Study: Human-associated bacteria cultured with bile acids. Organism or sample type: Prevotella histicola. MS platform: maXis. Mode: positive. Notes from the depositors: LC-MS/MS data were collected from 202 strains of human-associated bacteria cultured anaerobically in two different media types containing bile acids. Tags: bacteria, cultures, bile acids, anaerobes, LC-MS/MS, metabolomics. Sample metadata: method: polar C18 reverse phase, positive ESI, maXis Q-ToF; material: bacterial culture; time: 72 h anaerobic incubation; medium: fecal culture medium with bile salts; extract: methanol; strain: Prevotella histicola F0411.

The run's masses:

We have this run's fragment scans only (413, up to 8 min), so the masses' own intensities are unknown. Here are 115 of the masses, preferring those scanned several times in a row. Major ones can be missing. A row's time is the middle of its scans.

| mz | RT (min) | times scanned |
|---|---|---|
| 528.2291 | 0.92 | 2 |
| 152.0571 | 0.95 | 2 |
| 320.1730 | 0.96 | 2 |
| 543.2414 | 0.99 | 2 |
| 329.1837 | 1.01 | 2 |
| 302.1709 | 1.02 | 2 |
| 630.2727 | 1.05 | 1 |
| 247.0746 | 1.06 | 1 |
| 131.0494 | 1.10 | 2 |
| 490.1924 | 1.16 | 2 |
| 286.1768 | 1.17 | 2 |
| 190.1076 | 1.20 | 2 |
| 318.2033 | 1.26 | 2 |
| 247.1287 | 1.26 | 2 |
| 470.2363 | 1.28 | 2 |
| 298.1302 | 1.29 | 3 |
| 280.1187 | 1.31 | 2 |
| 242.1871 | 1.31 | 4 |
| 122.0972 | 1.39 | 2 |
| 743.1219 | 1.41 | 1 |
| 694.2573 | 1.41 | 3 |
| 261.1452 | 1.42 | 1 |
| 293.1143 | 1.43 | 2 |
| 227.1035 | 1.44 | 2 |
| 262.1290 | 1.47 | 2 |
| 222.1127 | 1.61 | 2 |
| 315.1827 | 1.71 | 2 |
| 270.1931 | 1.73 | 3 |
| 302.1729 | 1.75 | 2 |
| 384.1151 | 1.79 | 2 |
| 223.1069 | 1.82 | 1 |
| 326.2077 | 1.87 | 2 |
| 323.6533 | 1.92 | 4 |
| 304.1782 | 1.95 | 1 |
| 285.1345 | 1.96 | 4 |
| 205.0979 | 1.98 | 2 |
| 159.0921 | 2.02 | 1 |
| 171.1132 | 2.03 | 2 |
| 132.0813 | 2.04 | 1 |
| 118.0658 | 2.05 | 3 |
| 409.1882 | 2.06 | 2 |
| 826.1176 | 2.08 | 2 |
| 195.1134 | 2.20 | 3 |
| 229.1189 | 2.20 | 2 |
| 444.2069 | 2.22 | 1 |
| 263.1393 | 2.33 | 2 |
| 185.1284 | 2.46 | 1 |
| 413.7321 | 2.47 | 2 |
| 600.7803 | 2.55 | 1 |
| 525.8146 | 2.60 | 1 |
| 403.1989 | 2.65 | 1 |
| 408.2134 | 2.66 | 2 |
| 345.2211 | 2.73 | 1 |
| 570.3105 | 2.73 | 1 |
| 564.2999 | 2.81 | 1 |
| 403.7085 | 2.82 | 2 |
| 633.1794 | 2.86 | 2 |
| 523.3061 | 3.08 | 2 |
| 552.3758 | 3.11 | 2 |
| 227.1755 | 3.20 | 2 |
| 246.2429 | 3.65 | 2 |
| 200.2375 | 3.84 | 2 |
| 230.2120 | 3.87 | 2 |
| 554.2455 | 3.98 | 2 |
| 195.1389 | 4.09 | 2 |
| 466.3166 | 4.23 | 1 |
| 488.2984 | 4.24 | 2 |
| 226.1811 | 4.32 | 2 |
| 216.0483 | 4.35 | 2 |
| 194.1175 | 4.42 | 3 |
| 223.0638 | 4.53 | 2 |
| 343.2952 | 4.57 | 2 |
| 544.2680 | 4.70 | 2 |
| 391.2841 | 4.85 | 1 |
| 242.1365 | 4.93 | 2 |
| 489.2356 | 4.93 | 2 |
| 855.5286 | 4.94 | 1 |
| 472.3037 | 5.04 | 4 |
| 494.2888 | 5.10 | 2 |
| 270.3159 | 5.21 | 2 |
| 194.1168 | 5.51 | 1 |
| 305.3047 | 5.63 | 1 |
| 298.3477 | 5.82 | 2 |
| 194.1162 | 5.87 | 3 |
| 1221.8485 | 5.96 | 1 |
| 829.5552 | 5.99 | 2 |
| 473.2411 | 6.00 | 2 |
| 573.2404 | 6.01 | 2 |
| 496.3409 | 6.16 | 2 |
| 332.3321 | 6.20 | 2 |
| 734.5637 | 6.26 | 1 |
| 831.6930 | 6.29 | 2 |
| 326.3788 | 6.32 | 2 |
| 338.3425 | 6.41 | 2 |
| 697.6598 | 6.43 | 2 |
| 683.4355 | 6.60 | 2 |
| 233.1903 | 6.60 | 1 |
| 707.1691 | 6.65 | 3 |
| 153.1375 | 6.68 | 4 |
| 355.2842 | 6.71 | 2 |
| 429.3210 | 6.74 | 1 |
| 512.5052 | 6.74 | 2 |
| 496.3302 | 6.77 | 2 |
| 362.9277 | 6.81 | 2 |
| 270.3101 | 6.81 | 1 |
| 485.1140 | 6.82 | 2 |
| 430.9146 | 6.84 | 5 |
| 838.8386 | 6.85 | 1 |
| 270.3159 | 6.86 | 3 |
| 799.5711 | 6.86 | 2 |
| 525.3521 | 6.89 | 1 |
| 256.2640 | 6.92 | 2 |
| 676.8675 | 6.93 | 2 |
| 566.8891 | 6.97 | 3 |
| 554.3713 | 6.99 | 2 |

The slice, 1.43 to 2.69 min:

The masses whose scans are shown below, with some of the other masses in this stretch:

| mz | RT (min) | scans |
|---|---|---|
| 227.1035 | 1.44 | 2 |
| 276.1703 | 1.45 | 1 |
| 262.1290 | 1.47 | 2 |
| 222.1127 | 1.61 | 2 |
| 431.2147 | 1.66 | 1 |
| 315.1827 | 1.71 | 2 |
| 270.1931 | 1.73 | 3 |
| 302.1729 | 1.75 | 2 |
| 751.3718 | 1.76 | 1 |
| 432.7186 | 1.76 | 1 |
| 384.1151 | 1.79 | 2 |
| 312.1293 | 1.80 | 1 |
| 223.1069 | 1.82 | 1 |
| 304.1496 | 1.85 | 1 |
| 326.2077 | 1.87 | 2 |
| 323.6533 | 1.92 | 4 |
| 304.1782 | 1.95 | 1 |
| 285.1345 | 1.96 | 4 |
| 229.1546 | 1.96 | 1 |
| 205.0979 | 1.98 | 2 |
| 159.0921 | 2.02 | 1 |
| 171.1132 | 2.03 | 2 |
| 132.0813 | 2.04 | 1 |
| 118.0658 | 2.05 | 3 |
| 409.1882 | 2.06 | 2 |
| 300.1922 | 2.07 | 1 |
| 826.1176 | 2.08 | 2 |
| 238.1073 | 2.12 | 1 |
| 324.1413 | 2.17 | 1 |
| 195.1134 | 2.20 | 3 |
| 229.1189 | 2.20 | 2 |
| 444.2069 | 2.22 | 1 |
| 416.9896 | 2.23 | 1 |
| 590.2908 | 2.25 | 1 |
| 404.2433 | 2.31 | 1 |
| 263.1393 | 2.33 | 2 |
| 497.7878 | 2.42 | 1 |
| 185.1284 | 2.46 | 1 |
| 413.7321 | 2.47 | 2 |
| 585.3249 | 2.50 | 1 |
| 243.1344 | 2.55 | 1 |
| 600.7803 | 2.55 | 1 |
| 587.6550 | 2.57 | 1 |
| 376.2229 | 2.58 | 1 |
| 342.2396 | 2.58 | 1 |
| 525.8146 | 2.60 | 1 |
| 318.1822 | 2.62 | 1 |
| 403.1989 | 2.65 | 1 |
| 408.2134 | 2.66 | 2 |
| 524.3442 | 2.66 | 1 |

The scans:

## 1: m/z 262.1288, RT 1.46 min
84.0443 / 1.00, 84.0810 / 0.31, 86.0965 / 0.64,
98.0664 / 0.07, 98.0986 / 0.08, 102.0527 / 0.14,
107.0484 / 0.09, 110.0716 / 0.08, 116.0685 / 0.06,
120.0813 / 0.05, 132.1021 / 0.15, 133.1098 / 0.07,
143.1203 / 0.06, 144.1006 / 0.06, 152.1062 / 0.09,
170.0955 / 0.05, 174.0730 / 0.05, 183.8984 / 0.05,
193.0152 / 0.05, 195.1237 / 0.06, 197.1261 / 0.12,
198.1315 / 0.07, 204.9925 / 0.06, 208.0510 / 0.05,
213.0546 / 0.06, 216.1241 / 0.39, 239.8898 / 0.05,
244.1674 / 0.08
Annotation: Likely formula C11H19NO6 ([M+H]+, ion C11H20NO6+). Likely class: Carboxylic acids and derivatives.
Assigned peaks: 216.1241: C10H18NO4+ (loss of CH2O2); 195.1237: C8H19O5+ (loss of C3HNO); 152.1062: C9H14NO+; 132.1021: C6H14NO2+; 120.0813: C8H10N+; 107.0484: C7H7O+; 86.0965: C5H12N+; 84.0810: C5H10N+; 84.0443: C4H6NO+

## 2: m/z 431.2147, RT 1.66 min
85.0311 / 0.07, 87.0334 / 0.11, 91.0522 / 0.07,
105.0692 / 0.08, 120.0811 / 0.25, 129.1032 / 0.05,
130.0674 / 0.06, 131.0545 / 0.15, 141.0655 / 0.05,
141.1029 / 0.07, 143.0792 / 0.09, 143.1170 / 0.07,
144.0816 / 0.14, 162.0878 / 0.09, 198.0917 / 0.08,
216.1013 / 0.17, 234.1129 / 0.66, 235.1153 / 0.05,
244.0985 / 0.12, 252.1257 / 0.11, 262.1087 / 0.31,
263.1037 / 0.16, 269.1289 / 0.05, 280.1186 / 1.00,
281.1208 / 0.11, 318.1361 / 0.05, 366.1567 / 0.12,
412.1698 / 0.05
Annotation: Likely formula C18H30N4O8 ([M+H]+, ion C18H31N4O8+). This scan alone may not settle the call.
Possible structures for C18H30N4O8 [M+H]+ (probability): CCC(C)C(N)C(=O)N1CC(O)CC1C(=O)NCC(=O)NC(CCC(=O)O)C(=O)O (in silico) (11%); CC(C)CC(N)C(=O)N1CC(O)CC1C(=O)NCC(=O)NC(CCC(=O)O)C(=O)O (in silico) (3%); something else (86%)
Assigned peaks: 318.1361: C17H20NO5+; 280.1186: C14H18NO5+; 269.1289: C16H17N2O2+; 252.1257: C16H16N2O+•; 234.1129: C13H16NO3+; 198.0917: C13H12NO+; 162.0878: C5H12N3O3+; 144.0816: C10H10N+; 141.1029: C7H13N2O+; 141.0655: C6H9N2O2+; 129.1032: C6H13N2O+; 120.0811: C8H10N+; 105.0692: C8H9+

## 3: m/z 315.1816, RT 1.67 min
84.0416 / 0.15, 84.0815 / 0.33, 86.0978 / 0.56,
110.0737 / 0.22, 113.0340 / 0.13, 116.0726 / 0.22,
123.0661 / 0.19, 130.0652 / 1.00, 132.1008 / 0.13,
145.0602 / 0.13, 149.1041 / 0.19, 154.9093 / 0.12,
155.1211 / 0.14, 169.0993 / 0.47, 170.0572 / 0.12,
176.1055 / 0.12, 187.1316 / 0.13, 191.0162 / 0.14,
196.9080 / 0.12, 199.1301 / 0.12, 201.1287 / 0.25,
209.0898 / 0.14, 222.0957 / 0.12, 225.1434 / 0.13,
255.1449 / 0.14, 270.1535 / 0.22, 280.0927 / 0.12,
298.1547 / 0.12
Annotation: Tentative composition C17H23N4O2+. This scan alone may not settle the call.
Assigned peaks: 298.1547: C17H20N3O2+ (loss of NH3); 201.1287: C14H17O+; 176.1055: C9H12N4+•; 149.1041: C4H13N4O2+; 130.0652: C9H8N+; 123.0661: C5H7N4+; 113.0340: C4H5N2O2+; 86.0978: C5H12N+; 84.0815: C5H10N+

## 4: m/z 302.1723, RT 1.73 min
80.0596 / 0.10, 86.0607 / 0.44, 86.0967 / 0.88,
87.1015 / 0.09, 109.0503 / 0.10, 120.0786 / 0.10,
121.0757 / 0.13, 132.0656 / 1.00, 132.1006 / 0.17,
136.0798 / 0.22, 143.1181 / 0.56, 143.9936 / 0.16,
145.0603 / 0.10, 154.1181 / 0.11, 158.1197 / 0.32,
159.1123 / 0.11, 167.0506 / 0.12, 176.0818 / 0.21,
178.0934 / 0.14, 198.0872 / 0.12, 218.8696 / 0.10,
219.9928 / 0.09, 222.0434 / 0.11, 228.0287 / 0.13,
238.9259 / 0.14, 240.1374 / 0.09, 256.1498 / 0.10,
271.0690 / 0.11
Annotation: Tentative composition C13H24N3O5+.
Possible structures for C13H23N3O5 [M+H]+ (probability): CC(C)CC(NC(=O)CN)C(=O)N1CC(O)CC1C(=O)O (22%); something else (78%)
Assigned peaks: 198.0872: C8H12N3O3+; 159.1123: C7H15N2O2+; 145.0603: C5H9N2O3+; 143.9936: C4H2NO5+; 143.1181: C7H15N2O+; 132.0656: C5H10NO3+; 121.0757: C7H9N2+; 109.0503: C3H9O4+; 86.0967: C5H12N+; 86.0607: C4H8NO+

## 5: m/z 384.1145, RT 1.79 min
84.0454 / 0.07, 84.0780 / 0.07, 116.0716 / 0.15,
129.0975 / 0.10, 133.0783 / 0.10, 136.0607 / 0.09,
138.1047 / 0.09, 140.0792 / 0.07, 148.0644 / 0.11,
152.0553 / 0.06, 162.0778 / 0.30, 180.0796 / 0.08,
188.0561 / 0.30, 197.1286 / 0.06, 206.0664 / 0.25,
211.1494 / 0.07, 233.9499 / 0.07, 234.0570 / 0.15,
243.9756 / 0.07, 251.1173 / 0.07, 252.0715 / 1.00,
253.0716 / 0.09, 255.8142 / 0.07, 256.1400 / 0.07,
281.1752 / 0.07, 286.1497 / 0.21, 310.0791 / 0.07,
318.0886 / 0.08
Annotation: [M+H]+ of C14H17N5O8; best candidate, uncertain: S-N6-succinyladenosine, O=C(O)CC(Nc1ncnc2c1ncn2C1OC(CO)C(O)C1O)C(=O)O.
Possible structures for C14H17N5O8 [M+H]+ (probability): S-N6-succinyladenosine, O=C(O)CC(Nc1ncnc2c1ncn2C1OC(CO)C(O)C1O)C(=O)O (51%); something else (49%)
Assigned peaks: 310.0791: C11H12N5O6+ (loss of C3H6O2); 162.0778: C7H8N5+; 152.0553: C4H10NO5+; 148.0644: C8H8N2O+•; 136.0607: C4H10NO4+; 116.0716: C5H10NO2+; 84.0454: C4H6NO+

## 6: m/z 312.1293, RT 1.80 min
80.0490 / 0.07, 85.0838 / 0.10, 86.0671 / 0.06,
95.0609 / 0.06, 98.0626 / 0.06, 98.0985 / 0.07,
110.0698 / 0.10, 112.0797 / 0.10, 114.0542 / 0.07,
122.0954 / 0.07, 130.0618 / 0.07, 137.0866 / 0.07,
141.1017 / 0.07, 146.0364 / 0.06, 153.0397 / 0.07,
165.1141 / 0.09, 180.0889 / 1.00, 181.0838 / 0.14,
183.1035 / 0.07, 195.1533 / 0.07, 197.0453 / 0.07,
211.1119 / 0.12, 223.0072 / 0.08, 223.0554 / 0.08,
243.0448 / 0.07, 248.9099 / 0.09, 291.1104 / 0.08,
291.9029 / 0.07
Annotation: Likely formula C12H17N5O5 ([M+H]+, ion C12H18N5O5+). This scan alone may not settle the call.
Possible structures for C12H17N5O5 [M+H]+ (probability): N2,N2-Dimethylguanosine, CN(C)c1nc2c(ncn2C2OC(CO)C(O)C2O)c(=O)[nH]1 (40%); something else (60%)
Assigned peaks: 181.0838: C8H11N3O2+•; 180.0889: C7H10N5O+; 165.1141: C8H13N4+; 141.1017: C7H13N2O+; 130.0618: C4H8N3O2+; 95.0609: C5H7N2+; 80.0490: C5H6N+

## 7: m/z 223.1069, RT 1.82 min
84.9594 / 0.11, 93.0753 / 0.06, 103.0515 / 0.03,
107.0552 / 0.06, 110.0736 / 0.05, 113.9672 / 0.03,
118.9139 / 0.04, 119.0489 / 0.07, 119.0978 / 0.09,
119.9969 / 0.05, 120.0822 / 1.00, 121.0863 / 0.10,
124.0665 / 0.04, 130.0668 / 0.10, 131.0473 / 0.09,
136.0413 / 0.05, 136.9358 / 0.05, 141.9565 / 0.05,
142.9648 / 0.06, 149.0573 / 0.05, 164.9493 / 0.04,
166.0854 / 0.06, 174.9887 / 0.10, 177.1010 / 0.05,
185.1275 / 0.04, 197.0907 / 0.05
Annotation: Likely formula C11H14N2O3 ([M+H]+, ion C11H15N2O3+). Likely class: Carboxylic acids and derivatives.
Possible structures for C11H14N2O3 [M+H]+ (probability): Glycyl-phenylalanine, NCC(=O)NC(Cc1ccccc1)C(=O)O (26%); something else (74%)
Assigned peaks: 120.0822: C8H10N+; 119.0489: C8H7O+

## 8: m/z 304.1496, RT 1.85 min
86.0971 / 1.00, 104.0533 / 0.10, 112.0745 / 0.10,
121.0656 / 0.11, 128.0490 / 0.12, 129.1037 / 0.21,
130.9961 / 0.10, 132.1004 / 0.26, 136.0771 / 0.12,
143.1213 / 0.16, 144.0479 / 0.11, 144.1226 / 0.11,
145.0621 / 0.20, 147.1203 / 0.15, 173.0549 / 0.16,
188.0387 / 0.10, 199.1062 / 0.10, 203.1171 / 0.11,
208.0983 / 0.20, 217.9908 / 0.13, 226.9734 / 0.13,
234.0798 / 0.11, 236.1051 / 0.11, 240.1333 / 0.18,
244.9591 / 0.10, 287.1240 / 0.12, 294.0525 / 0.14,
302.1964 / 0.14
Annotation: Tentative composition C12H22N3O6+. This scan alone may not settle the call.
Possible structures for C12H21N3O6 [M+H]+ (probability): Asp-Gly-Leu, CC(C)CC(NC(=O)CNC(=O)C(N)CC(=O)O)C(=O)O (11%); Asp-Gly-Ile, CCC(C)C(NC(=O)CNC(=O)C(N)CC(=O)O)C(=O)O (7%); Gly-Asp-Leu, CC(C)CC(NC(=O)C(CC(=O)O)NC(=O)CN)C(=O)O (7%); Leu-Gly-Asp, CC(C)CC(N)C(=O)NCC(=O)NC(CC(=O)O)C(=O)O (4%); something else (71%)
Assigned peaks: 287.1240: C12H19N2O6+ (loss of NH3); 240.1333: C11H18N3O3+ (loss of CH2O2 + H2O); 236.1051: C11H14N3O3+; 208.0983: C11H14NO3+; 173.0549: C6H9N2O4+; 145.0621: C5H9N2O3+; 136.0771: C8H10NO+; 129.1037: C6H13N2O+; 128.0490: C9H6N+; 121.0656: C8H9O+; 86.0971: C5H12N+

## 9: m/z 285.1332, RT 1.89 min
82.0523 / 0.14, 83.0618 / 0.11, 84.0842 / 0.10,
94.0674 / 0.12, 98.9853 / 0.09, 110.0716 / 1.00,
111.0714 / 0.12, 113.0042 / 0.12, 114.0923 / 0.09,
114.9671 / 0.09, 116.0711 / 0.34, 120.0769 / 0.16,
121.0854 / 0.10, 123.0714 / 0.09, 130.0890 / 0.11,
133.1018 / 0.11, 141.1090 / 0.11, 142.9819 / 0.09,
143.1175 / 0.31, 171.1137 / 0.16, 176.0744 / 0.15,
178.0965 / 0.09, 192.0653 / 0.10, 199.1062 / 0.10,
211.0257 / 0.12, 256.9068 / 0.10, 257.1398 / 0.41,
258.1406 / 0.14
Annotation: Tentative composition C15H17N4O2+. This scan alone may not settle the call.
Possible structures for C15H16N4O2 [M+H]+ (probability): CYCLO(-HIS-PHE), O=C1NC(Cc2cnc[nH]2)C(=O)NC1Cc1ccccc1 (28%); something else (72%)
Assigned peaks: 257.1398: C14H17N4O+ (loss of CO); 133.1018: C10H13+; 120.0769: C3H10N3O2+; 116.0711: C5H10NO2+; 114.0923: C6H12NO+; 110.0716: C5H8N3+; 83.0618: C4H7N2+

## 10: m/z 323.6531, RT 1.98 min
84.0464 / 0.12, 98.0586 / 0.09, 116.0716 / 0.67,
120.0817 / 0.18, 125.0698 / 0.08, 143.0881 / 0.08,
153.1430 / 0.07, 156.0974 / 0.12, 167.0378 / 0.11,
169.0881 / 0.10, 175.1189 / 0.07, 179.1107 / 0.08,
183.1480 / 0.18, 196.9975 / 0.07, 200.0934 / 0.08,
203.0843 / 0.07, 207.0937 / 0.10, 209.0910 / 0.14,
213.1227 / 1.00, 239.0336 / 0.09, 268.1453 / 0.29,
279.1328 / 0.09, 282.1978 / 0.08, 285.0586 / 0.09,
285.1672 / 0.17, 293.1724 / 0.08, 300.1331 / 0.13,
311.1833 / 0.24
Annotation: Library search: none. No confident formula. Small ions: 120.0817 C8H10N+, 116.0716 C5H10NO2+.

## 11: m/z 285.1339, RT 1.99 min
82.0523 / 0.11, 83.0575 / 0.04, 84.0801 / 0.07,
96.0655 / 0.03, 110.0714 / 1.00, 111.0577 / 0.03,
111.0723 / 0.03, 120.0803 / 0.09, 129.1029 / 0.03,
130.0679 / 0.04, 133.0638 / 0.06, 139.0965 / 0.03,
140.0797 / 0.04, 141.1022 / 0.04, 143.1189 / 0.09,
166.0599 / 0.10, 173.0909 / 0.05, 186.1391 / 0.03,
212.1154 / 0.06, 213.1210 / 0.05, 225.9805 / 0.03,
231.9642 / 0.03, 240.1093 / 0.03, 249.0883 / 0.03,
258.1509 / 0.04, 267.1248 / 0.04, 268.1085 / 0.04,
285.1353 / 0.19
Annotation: Tentative composition C15H17N4O2+. This scan alone may not settle the call.
Possible structures for C15H16N4O2 [M+H]+ (probability): CYCLO(-HIS-PHE), O=C1NC(Cc2cnc[nH]2)C(=O)NC1Cc1ccccc1 (25%); something else (75%)
Assigned peaks: 285.1353: precursor; 268.1085: C15H14N3O2+ (loss of NH3); 141.1022: C7H13N2O+; 120.0803: C8H10N+; 110.0714: C5H8N3+; 84.0801: C5H10N+

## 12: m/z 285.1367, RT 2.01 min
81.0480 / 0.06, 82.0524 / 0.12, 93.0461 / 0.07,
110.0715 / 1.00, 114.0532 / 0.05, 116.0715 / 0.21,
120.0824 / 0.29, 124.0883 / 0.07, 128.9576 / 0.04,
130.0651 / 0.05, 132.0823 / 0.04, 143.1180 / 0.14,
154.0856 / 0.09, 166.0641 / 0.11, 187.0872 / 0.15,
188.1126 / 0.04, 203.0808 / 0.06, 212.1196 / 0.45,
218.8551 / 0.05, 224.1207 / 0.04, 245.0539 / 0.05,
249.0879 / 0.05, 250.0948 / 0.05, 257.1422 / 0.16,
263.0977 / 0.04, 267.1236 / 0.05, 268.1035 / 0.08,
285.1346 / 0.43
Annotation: Tentatively CYCLO(-HIS-PHE), O=C1NC(Cc2cnc[nH]2)C(=O)NC1Cc1ccccc1 or a related isomer (C15H16N4O2, [M+H]+). Likely class: Carboxylic acids and derivatives.
Assigned peaks: 285.1346: precursor; 267.1236: C15H15N4O+ (loss of H2O); 257.1422: C14H17N4O+ (loss of CO); 212.1196: C13H14N3+ (loss of C2H3NO2); 203.0808: C11H11N2O2+ (loss of C4H6N2); 187.0872: C11H11N2O+ (loss of C4H6N2O); 132.0823: C9H10N+; 130.0651: C9H8N+; 116.0715: C5H10NO2+; 110.0715: C5H8N3+; 93.0461: C5H5N2+

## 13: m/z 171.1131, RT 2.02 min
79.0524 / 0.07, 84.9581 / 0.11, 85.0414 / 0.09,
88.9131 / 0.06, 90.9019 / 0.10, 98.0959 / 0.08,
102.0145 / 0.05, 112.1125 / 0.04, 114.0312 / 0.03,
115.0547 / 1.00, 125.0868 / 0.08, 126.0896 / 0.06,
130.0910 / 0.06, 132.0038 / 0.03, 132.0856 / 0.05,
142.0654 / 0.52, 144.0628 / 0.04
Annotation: Composition C8H15N2O2+; not identified further. This scan alone may not settle the call. Much of the strong signal is not assigned to this ion.

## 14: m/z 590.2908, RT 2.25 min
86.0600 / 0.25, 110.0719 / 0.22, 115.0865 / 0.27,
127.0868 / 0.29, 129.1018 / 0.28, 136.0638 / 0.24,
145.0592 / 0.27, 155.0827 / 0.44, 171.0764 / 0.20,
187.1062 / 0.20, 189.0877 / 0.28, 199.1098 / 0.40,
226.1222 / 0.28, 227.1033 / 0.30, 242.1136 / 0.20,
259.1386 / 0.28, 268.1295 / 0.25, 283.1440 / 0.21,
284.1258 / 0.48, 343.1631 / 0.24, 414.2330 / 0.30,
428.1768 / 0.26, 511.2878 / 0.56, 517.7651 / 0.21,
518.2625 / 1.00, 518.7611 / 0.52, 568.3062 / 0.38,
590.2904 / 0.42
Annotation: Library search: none. No confident formula. Small ions: 115.0865 C5H11N2O+, 86.0600 C4H8NO+.

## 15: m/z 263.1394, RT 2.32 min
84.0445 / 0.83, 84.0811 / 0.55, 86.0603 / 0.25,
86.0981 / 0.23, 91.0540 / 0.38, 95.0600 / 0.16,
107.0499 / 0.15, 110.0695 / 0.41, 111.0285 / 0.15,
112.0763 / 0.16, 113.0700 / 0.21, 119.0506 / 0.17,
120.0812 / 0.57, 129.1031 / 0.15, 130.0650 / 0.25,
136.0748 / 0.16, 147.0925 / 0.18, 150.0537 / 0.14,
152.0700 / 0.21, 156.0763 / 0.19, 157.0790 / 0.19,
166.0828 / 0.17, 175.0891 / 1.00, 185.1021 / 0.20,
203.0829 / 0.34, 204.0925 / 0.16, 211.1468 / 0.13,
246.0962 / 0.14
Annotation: Likely formula C14H18N2O3 ([M+H]+, ion C14H19N2O3+). This scan alone may not settle the call.
Assigned peaks: 203.0829: C11H11N2O2+ (loss of C3H8O); 152.0700: C8H10NO2+; 147.0925: C9H11N2+; 130.0650: C9H8N+; 129.1031: C6H13N2O+; 120.0812: C8H10N+; 119.0506: C8H7O+; 113.0700: C5H9N2O+; 112.0763: C6H10NO+; 107.0499: C7H7O+; 95.0600: C5H7N2+; 91.0540: C7H7+; 86.0603: C4H8NO+; 84.0811: C5H10N+; 84.0445: C4H6NO+

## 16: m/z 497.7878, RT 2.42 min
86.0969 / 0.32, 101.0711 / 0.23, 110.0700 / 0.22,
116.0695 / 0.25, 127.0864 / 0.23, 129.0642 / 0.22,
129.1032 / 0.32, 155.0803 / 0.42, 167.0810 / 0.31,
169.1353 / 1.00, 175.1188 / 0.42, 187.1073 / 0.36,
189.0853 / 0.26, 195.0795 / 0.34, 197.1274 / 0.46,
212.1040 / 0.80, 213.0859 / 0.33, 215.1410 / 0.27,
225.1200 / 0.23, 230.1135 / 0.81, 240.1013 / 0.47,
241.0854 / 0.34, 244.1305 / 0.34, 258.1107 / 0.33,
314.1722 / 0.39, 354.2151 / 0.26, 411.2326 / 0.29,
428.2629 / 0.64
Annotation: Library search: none. No confident formula. Small ions: 129.1032 C6H13N2O+, 101.0711 C4H9N2O+, 86.0969 C5H12N+.

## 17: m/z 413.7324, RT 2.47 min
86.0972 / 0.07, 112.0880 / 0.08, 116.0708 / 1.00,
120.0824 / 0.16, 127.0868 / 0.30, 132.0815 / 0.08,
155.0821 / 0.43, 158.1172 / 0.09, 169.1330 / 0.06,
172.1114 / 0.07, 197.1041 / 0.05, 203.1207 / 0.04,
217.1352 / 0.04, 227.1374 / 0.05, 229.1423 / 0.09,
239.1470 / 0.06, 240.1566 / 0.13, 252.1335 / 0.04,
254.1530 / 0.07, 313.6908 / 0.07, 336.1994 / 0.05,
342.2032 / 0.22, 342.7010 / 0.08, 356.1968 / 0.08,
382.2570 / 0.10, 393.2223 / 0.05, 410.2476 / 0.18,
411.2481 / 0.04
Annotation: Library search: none. No confident formula. Small ions: 132.0815 C9H10N+, 116.0708 C5H10NO2+, 86.0972 C5H12N+.

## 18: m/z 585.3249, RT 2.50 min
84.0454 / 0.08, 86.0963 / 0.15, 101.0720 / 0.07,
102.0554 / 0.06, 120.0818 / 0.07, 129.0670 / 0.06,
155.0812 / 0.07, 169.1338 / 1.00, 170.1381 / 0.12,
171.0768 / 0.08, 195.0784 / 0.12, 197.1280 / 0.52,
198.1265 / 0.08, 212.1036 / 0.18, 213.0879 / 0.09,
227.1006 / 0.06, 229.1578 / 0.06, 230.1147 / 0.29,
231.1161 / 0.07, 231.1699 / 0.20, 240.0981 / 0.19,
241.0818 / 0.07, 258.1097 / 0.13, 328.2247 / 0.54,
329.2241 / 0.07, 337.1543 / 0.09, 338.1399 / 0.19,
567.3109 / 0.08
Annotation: Tentatively CC(C)CC(NC(=O)C(NC(=O)C1CCCN1C(=O)C(CCC(=O)O)NC(=O)C(N)CCC(N)=O)C(C)C)C(=O)O or a related isomer (C26H44N6O9, [M+H]+). Likely class: Carboxylic acids and derivatives.
Possible structures for C26H44N6O9 [M+H]+ (probability): CC(C)CC(NC(=O)C(NC(=O)C1CCCN1C(=O)C(CCC(=O)O)NC(=O)C(N)CCC(N)=O)C(C)C)C(=O)O (34%); something else (66%)
Assigned peaks: 567.3109: C26H43N6O8+ (loss of H2O); 329.2241: C20H29N2O2+; 328.2247: C16H30N3O4+; 258.1097: C10H16N3O5+; 241.0818: C10H13N2O5+; 240.0981: C10H14N3O4+; 231.1699: C11H23N2O3+; 230.1147: C9H16N3O4+; 212.1036: C9H14N3O3+; 197.1280: C10H17N2O2+; 195.0784: C9H11N2O3+; 171.0768: C7H11N2O3+; 169.1338: C9H17N2O+; 155.0812: C7H11N2O2+; 129.0670: C5H9N2O2+; 120.0818: C8H10N+; 102.0554: C4H8NO2+; 101.0720: C4H9N2O+; 86.0963: C5H12N+; 84.0454: C4H6NO+

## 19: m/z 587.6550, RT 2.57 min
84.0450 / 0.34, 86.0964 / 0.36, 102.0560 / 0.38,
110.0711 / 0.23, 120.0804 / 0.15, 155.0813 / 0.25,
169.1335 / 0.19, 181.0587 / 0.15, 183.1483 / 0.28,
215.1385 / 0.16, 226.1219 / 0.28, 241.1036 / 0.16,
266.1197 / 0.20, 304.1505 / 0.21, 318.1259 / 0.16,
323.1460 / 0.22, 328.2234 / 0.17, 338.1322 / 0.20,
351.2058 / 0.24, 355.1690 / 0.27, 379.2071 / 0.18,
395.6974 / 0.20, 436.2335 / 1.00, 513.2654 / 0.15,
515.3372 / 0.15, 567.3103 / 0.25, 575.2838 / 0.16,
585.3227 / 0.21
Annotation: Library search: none. No confident formula. Small ions: 102.0560 C4H8NO2+, 86.0964 C5H12N+, 84.0450 C4H6NO+.

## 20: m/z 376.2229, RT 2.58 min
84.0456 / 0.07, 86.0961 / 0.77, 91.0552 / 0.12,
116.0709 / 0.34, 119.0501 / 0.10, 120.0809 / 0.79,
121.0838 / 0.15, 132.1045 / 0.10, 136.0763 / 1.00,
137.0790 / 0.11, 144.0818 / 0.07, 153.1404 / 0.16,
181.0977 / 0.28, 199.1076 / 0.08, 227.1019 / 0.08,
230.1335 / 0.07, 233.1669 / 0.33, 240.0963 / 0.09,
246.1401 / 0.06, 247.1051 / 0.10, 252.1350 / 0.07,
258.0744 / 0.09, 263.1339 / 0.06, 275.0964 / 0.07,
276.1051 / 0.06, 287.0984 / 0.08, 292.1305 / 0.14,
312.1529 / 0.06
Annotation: Likely formula C20H29N3O4 ([M+H]+, ion C20H30N3O4+).
Possible structures for C20H29N3O4 [M+H]+ (probability): Leu-Phe-Pro, CC(C)CC(N)C(=O)NC(Cc1ccccc1)C(=O)N1CCCC1C(=O)O (9%); Ile-Phe-Pro, CCC(C)C(N)C(=O)NC(Cc1ccccc1)C(=O)N1CCCC1C(=O)O (5%); Phe-Leu-Pro, CC(C)CC(NC(=O)C(N)Cc1ccccc1)C(=O)N1CCCC1C(=O)O (4%); something else (82%)
Assigned peaks: 292.1305: C14H18N3O4+ (loss of C6H12); 252.1350: C12H18N3O3+; 233.1669: C14H21N2O+; 227.1019: C10H15N2O4+; 199.1076: C9H15N2O3+; 181.0977: C9H13N2O2+; 144.0818: C10H10N+; 136.0763: C8H10NO+; 120.0809: C8H10N+; 119.0501: C8H7O+; 116.0709: C5H10NO2+; 91.0552: C7H7+; 86.0961: C5H12N+; 84.0456: C4H6NO+

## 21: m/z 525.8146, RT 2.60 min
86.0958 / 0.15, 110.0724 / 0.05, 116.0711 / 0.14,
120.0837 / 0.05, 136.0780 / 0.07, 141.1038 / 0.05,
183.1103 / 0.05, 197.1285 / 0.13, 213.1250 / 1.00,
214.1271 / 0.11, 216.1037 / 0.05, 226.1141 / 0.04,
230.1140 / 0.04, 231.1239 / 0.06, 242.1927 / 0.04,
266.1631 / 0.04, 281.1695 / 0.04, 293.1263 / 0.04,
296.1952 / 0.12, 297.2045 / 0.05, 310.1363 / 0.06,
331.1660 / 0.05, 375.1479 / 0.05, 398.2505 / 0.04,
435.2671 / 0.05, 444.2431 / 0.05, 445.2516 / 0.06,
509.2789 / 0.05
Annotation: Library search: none. No confident formula. Small ions: 116.0711 C5H10NO2+, 86.0958 C5H12N+.

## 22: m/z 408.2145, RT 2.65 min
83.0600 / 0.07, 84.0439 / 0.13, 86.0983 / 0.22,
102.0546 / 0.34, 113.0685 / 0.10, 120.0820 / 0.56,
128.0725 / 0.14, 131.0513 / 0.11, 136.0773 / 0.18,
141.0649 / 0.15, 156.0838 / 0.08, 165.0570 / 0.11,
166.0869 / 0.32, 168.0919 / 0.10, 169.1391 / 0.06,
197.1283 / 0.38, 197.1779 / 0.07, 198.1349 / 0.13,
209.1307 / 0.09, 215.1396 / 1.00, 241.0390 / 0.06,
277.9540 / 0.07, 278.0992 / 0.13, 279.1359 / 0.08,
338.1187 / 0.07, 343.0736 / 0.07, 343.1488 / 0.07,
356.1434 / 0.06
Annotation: Likely formula C20H29N3O6 ([M+H]+, ion C20H30N3O6+).
Possible structures for C20H29N3O6 [M+H]+ (probability): Glu-Ile-Phe, CCC(C)C(NC(=O)C(N)CCC(=O)O)C(=O)NC(Cc1ccccc1)C(=O)O (24%); Glu-Leu-Phe, CC(C)CC(NC(=O)C(N)CCC(=O)O)C(=O)NC(Cc1ccccc1)C(=O)O (21%); Leu-Glu-Phe, CC(C)CC(N)C(=O)NC(CCC(=O)O)C(=O)NC(Cc1ccccc1)C(=O)O (4%); something else (51%)
Assigned peaks: 279.1359: C14H19N2O4+; 215.1396: C10H19N2O3+; 197.1283: C10H17N2O2+; 166.0869: C9H12NO2+; 165.0570: C12H7N+•; 120.0820: C8H10N+; 102.0546: C4H8NO2+; 84.0439: C4H6NO+; 83.0600: C4H7N2+

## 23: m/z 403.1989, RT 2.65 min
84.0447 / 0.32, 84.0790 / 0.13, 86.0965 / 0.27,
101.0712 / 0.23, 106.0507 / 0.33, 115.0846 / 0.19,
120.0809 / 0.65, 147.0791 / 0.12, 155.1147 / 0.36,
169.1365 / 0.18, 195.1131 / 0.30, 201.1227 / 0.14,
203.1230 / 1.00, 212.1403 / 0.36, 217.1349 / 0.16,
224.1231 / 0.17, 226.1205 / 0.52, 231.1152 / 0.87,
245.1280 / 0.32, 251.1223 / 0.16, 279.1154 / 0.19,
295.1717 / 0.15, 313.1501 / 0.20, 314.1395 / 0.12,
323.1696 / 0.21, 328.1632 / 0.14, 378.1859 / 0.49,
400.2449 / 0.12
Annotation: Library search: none. No confident formula. Small ions: 120.0809 C8H10N+, 106.0507 C3H8NO3+, 101.0712 C4H9N2O+, 86.0965 C5H12N+, 84.0447 C4H6NO+.

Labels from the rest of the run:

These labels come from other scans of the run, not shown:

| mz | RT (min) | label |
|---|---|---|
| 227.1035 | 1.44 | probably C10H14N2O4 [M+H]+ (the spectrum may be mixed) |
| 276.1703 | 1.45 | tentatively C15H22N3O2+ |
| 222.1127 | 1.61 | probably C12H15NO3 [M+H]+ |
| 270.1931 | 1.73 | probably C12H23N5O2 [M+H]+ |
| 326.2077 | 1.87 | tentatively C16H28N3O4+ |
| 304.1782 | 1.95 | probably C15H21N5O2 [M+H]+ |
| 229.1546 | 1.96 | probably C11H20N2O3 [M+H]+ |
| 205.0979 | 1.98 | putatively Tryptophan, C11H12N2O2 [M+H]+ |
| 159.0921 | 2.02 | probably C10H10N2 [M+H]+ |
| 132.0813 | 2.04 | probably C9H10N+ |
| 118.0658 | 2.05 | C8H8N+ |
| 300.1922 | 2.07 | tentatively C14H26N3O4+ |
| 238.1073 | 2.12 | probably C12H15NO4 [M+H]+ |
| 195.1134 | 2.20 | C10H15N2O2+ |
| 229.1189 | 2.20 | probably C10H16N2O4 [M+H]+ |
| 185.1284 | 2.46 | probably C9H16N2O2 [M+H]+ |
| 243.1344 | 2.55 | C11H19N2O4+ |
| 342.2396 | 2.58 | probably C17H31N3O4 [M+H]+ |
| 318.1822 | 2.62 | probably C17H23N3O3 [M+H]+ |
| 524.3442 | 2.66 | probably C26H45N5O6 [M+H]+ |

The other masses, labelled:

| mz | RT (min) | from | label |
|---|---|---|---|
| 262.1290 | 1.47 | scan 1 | probably C11H19NO6 [M+H]+ |
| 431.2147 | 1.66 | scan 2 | probably C18H30N4O8 [M+H]+ |
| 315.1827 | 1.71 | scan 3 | tentatively C17H23N4O2+ |
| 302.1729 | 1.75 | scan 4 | tentatively C13H24N3O5+ |
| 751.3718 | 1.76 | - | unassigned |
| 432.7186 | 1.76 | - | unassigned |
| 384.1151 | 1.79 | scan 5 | tentatively S-N6-succinyladenosine, C14H17N5O8 [M+H]+ |
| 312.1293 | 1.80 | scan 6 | probably C12H17N5O5 [M+H]+ |
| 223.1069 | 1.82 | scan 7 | probably C11H14N2O3 [M+H]+ |
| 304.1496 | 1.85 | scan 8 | tentatively C12H22N3O6+ |
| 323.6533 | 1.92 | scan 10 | unassigned |
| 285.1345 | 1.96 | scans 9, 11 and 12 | tentatively CYCLO(-HIS-PHE) or an isomer, C15H16N4O2 [M+H]+ |
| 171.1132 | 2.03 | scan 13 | probably C8H15N2O2+ (the spectrum may be mixed) |
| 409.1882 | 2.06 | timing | probably [2M+H]+ of the molecule that gives 205.0979 (putatively Tryptophan) |
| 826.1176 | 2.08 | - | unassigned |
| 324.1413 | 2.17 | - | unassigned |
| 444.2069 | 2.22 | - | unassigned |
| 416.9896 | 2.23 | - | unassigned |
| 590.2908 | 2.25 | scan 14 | unassigned |
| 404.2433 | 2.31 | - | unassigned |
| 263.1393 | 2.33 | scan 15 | probably C14H18N2O3 [M+H]+ |
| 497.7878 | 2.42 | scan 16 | unassigned |
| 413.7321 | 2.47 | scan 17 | unassigned |
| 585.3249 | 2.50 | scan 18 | tentatively CC(C)CC(NC(=O)C(NC(=O)C1CCCN1C(=O)C(CCC(=O)O)NC(=O)C(N)CCC(N)=O)C(C)C)C(=O)O or an isomer, C26H44N6O9 [M+H]+ |
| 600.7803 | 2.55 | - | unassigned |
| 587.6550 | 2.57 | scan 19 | unassigned |
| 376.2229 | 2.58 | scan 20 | probably C20H29N3O4 [M+H]+ |
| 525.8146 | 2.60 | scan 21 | unassigned |
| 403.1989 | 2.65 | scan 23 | unassigned |
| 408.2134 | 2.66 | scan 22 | probably C20H29N3O6 [M+H]+ |

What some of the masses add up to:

- At 1.98 min, 2 masses probably come from one molecule, putatively Tryptophan (C11H12N2O2): 205.0979 [M+H]+ and 409.1882 [2M+H]+.